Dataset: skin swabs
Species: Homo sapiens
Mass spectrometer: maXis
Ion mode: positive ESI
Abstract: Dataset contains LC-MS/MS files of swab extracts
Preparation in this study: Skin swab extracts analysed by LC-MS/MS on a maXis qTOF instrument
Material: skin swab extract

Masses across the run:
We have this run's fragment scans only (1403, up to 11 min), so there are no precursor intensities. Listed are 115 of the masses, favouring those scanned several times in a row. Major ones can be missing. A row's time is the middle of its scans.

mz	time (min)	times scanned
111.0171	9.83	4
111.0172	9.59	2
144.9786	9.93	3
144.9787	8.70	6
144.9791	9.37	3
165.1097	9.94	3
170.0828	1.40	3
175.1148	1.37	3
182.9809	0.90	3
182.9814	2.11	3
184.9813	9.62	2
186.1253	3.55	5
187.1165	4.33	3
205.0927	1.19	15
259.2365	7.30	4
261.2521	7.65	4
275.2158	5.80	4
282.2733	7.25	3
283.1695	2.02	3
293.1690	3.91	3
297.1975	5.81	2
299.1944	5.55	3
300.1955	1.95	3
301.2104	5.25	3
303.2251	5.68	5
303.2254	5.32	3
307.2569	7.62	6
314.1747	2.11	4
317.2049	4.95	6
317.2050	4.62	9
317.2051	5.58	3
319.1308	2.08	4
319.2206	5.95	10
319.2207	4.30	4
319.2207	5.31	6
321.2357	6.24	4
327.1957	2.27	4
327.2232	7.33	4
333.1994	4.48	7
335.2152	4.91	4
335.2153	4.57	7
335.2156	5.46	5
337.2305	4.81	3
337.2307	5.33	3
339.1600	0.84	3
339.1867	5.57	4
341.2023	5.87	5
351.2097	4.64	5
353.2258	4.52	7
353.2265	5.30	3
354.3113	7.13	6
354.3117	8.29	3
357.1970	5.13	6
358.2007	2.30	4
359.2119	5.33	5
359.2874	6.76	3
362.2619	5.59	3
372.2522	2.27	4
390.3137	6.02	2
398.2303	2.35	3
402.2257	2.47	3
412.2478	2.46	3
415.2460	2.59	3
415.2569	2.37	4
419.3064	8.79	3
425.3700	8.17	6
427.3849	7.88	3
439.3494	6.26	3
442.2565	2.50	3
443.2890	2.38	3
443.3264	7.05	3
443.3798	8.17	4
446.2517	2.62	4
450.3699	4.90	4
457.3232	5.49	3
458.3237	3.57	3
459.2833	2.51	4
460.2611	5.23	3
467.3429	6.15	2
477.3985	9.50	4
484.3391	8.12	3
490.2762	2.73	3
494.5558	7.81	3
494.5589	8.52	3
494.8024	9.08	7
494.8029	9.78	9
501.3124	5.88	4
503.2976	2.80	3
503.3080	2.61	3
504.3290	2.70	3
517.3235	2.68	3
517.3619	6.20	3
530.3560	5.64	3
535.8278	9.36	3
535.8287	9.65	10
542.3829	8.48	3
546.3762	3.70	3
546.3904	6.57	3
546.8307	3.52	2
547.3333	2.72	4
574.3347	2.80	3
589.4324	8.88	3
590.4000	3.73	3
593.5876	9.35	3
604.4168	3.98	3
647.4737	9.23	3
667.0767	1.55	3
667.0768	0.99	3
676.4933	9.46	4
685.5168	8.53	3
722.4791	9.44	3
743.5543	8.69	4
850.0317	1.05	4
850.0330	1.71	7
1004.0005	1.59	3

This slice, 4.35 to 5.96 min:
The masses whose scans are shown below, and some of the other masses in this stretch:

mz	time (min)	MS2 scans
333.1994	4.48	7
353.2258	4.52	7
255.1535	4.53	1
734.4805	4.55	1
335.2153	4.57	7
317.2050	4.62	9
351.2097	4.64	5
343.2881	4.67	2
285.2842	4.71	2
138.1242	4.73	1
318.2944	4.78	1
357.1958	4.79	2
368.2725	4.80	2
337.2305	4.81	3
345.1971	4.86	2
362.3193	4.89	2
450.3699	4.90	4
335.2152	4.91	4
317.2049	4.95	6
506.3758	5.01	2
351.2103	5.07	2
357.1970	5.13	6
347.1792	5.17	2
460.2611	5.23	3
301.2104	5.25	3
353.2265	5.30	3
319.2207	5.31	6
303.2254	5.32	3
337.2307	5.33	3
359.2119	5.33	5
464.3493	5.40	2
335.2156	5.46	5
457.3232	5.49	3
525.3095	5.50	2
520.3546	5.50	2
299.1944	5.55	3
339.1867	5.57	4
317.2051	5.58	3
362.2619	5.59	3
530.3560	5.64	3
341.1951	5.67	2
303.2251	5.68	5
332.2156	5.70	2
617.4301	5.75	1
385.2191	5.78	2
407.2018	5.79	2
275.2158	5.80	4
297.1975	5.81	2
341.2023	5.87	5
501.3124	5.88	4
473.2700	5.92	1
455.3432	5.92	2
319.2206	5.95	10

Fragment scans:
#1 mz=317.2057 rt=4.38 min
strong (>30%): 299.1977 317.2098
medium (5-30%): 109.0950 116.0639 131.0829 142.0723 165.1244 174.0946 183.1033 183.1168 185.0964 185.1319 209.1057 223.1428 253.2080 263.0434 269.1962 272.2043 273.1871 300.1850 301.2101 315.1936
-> Neutral losses: H2O to 299.1977. No confident formula. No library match.

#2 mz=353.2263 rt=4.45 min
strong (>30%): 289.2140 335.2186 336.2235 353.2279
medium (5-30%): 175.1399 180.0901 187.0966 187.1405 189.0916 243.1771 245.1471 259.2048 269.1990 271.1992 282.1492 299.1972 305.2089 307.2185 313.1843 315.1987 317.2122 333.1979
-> Best ion formula, uncertain: C20H31O5+. What was isolated is the M+2 isotope of that ion.

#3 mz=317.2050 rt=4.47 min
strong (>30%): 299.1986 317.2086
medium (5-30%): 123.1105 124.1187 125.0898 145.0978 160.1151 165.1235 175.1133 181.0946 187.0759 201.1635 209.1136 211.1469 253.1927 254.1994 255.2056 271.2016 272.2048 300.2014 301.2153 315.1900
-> Best ion formula, uncertain: C15H29N2O5+. The call may need more than this one scan.
Peaks:
m/z 145.0978 C6H13N2O2+ (C9H16O3 lost)
m/z 165.1235 C6H17N2O3+ (C9H12O2 lost)
m/z 175.1133 C12H15O+
m/z 209.1136 C7H17N2O5+ (C8H12 lost)
m/z 253.1927 C14H25N2O2+ (CH2O2 + H2O lost)
m/z 255.2056 C14H27N2O2+ (CH2O3 lost)
m/z 271.2016 C14H27N2O3+ (CH2O2 lost)
m/z 299.1986 C15H27N2O4+ (H2O lost)
m/z 317.2086 C15H29N2O5+ (precursor)

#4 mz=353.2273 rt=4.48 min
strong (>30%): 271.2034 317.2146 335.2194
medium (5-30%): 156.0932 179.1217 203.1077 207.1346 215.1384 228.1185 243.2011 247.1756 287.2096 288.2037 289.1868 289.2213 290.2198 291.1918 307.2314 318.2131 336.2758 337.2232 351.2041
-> Best ion formula, uncertain: C20H33O5+. A better scan would help confirm this. Some main peaks are unassigned, so the spectrum may be mixed.

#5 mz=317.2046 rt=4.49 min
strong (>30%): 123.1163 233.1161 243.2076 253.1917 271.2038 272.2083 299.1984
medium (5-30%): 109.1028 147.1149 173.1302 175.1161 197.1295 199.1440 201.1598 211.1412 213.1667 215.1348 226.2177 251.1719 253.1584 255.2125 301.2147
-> Best ion formula, uncertain: C18H30NaO3+. The call may need more than this one scan.
Peaks:
m/z 109.1028 C8H13+
m/z 123.1163 C9H15+ (C9H15NaO3 lost)
m/z 233.1161 C12H18NaO3+ (C6H12 lost)
m/z 271.2038 C17H28NaO+ (CH2O2 lost)
m/z 299.1984 C18H28NaO2+ (H2O lost)

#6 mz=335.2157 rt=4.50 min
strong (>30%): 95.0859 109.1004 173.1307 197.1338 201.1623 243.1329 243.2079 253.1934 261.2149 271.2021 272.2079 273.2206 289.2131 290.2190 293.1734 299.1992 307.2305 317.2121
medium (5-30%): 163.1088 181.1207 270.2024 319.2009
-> Neutral losses: CH2O2 + H2O to 271.2021, C2H2O3 to 261.2149. Candidate ion formulas, none certain: C15H31N2O6+ 0.27. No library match.

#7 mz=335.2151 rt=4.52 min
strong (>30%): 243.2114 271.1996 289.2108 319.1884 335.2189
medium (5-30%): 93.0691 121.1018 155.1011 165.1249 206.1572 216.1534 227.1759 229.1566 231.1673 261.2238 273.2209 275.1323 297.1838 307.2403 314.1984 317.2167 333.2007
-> Neutral losses: CH2O2 to 289.2108, CH2O2 + H2O to 271.1996. Low-mass fragments fit 121.1018 C9H13+. No confident formula. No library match.

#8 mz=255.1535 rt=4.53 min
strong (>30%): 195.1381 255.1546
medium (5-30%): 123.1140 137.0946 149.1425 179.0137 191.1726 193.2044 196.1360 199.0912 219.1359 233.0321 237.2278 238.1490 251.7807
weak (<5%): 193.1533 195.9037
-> Best ion formula, uncertain: C12H24NaO4+. A better scan would help confirm this.
Peaks:
m/z 195.1381 C12H19O2+
m/z 255.1546 C12H24NaO4+ (precursor)

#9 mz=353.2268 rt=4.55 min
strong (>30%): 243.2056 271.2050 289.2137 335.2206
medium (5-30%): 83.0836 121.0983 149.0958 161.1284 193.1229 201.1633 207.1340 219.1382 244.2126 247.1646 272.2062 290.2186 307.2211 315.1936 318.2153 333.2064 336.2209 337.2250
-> Best ion formula, uncertain: C20H31O5+. What was isolated is the M+2 isotope of that ion.

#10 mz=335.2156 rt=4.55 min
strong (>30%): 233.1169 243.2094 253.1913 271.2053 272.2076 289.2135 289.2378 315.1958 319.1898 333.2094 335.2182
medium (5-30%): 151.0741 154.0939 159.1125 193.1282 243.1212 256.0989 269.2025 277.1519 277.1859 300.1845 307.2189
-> Neutral losses: CO to 307.2189. No confident formula. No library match.

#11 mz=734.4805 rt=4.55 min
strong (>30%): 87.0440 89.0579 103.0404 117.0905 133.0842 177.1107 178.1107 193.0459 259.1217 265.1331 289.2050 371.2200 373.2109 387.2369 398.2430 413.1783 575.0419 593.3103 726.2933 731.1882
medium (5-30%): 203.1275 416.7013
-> Low-mass fragments fit 89.0579 C4H9O2+, 87.0440 C4H7O2+. No confident formula. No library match.

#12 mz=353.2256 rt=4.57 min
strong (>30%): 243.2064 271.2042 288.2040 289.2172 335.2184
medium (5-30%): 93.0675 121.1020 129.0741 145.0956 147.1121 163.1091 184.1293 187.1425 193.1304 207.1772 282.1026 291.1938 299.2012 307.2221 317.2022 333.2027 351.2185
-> Best ion formula, uncertain: C20H31O5+. What was isolated is the M+2 isotope of that ion.

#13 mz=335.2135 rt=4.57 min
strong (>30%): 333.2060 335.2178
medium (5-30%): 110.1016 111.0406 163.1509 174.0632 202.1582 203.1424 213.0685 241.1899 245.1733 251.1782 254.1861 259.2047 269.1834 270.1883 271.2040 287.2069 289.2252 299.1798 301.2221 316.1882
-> Best ion formula, uncertain: C20H29O4+. What was isolated is the M+2 isotope of that ion.

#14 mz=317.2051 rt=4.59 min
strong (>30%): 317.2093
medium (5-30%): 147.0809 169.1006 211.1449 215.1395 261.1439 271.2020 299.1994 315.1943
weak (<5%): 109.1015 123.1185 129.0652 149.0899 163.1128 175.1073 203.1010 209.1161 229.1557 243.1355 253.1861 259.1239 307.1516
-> Neutral losses: CH2O2 to 271.2020, C4H8 to 261.1439. Candidate ion formulas, none certain: C15H29N2O5+ 0.68; C18H30NaO3+ 0.09. If right, neutral C15H28N2O5, [M+H]+. If C15H29N2O5+: fragment formulas: 299.1994 C15H27N2O4+, 271.2020 C14H27N2O3+, 261.1439 C11H21N2O5+, 243.1355 C11H19N2O4+, 229.1557 C11H21N2O3+, 215.1395 C10H19N2O3+, 211.1449 C11H19N2O2+, 209.1161 C12H17O3+, 203.1010 C8H15N2O4+, 175.1073 C7H15N2O3+, 169.1006 C13H13+, 163.1128 C11H15O+, 147.0809 C10H11O+, 129.0652 C5H9N2O2+, 123.1185 C9H15+, 109.1015 C8H13+. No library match.

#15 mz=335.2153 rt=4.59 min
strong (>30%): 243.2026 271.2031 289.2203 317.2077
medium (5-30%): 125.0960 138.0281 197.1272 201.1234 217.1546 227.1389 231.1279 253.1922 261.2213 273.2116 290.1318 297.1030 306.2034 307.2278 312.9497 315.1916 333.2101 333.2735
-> Best ion formula, uncertain: C20H29O4+. What was isolated is the M+2 isotope of that ion.

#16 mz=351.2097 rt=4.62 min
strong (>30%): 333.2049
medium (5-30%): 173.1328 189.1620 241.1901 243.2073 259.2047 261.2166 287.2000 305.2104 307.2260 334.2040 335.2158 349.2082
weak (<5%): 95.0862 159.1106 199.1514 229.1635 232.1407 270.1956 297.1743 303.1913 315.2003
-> Best ion formula, uncertain: C20H29O5+. What was isolated is the M+2 isotope of that ion.

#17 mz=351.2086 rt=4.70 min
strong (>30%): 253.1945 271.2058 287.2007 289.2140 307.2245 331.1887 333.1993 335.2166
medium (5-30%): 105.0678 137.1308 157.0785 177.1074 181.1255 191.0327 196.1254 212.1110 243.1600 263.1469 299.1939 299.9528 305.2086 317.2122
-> Best ion formula, uncertain: C20H29O5+. What was isolated is the M+2 isotope of that ion.

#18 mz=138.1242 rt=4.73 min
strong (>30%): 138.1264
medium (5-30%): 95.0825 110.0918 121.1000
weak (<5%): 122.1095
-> Best ion formula, uncertain: C7H17NNa+. A better scan would help confirm this.

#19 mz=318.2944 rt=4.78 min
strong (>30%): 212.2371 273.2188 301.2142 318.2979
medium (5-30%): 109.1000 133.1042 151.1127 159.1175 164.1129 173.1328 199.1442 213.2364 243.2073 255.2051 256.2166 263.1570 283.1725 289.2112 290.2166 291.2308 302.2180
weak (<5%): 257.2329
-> Best ion formula, uncertain: C18H38NO3+. What was isolated is the M+2 isotope of that ion.

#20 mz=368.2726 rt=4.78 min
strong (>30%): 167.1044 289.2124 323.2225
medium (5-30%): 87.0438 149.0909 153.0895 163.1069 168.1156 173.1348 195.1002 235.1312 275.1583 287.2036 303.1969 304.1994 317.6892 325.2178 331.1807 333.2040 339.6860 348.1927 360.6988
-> Low-mass fragments fit 87.0438 C4H7O2+. No confident formula. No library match.

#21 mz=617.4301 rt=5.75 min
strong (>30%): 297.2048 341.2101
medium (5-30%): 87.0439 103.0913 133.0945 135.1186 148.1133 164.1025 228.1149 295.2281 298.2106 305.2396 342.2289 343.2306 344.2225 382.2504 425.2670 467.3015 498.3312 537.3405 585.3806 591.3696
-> Low-mass fragments fit 135.1186 C10H15+, 87.0439 C4H7O2+. No confident formula. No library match.

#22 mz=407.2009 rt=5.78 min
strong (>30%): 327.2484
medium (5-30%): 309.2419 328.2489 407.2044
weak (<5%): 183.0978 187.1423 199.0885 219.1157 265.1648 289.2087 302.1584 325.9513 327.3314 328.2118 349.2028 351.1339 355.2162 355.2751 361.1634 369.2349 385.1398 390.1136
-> C17H36NaO7S+; most likely C17H36O7S as [M+Na]+. No structure assigned. Class: Organic sulfuric acids and derivatives.
Ranked candidates for C17H36O7S [M+Na]+:
2-[2-(2-undecoxyethoxy)ethoxy]ethyl hydrogen sulfate, CCCCCCCCCCCOCCOCCOCCOS(=O)(=O)O 46%
something else 54%
Peaks:
m/z 309.2419 C17H34NaO3+ (H2O4S lost)
m/z 327.2484 C17H36NaO4+ (SO3 lost)
m/z 407.2044 C17H36NaO7S+ (precursor)

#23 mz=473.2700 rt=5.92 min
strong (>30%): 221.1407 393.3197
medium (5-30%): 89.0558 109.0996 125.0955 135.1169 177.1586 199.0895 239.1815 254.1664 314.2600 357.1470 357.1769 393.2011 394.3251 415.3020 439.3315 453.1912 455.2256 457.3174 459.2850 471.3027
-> Best ion formula, uncertain: C20H37N6O7+. The call may need more than this one scan.

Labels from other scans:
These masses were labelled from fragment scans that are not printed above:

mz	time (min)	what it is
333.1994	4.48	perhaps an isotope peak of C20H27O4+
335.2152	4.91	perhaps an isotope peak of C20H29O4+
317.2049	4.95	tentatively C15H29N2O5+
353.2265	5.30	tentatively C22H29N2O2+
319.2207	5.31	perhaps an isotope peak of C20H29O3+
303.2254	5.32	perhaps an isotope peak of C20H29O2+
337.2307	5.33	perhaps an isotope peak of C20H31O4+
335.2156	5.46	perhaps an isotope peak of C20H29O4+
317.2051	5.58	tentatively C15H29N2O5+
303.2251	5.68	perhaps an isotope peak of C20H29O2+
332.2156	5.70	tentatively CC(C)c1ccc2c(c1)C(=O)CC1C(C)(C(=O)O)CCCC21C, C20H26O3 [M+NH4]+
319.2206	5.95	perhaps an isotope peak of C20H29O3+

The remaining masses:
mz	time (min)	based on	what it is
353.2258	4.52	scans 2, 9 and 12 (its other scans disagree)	perhaps an isotope peak of C20H31O5+
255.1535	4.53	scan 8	tentatively C12H24NaO4+
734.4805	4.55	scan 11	not assigned
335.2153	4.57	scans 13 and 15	perhaps an isotope peak of C20H29O4+
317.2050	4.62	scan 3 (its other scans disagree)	tentatively C15H29N2O5+
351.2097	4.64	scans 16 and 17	perhaps an isotope peak of C20H29O5+
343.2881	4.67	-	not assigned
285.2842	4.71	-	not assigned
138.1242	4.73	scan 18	tentatively C7H17NNa+
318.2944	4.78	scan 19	perhaps an isotope peak of C18H38NO3+
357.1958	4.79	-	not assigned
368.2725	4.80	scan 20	not assigned
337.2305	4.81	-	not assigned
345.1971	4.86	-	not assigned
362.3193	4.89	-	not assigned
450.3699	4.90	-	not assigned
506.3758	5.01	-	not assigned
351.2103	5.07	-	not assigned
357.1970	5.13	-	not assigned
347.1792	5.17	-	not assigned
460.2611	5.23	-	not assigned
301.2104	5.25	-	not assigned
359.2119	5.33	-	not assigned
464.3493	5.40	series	probably an ethoxylated polymer, in a series with steps of C2H4O
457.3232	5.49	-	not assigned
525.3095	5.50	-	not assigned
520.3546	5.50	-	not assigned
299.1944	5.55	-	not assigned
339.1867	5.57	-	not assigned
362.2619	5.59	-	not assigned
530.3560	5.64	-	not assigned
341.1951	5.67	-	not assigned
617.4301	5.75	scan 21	not assigned
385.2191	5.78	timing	probably [M+H]+ of the molecule that gives 407.2018 (C17H36O7S)
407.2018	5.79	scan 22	probably C17H36O7S [M+Na]+
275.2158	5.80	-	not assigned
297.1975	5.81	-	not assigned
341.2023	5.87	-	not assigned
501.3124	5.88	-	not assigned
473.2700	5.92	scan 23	tentatively C20H37N6O7+
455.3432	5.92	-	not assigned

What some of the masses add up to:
- At 5.79 min, 2 masses probably come from one molecule, C17H36O7S: 407.2018 [M+Na]+ and 385.2191 [M+H]+.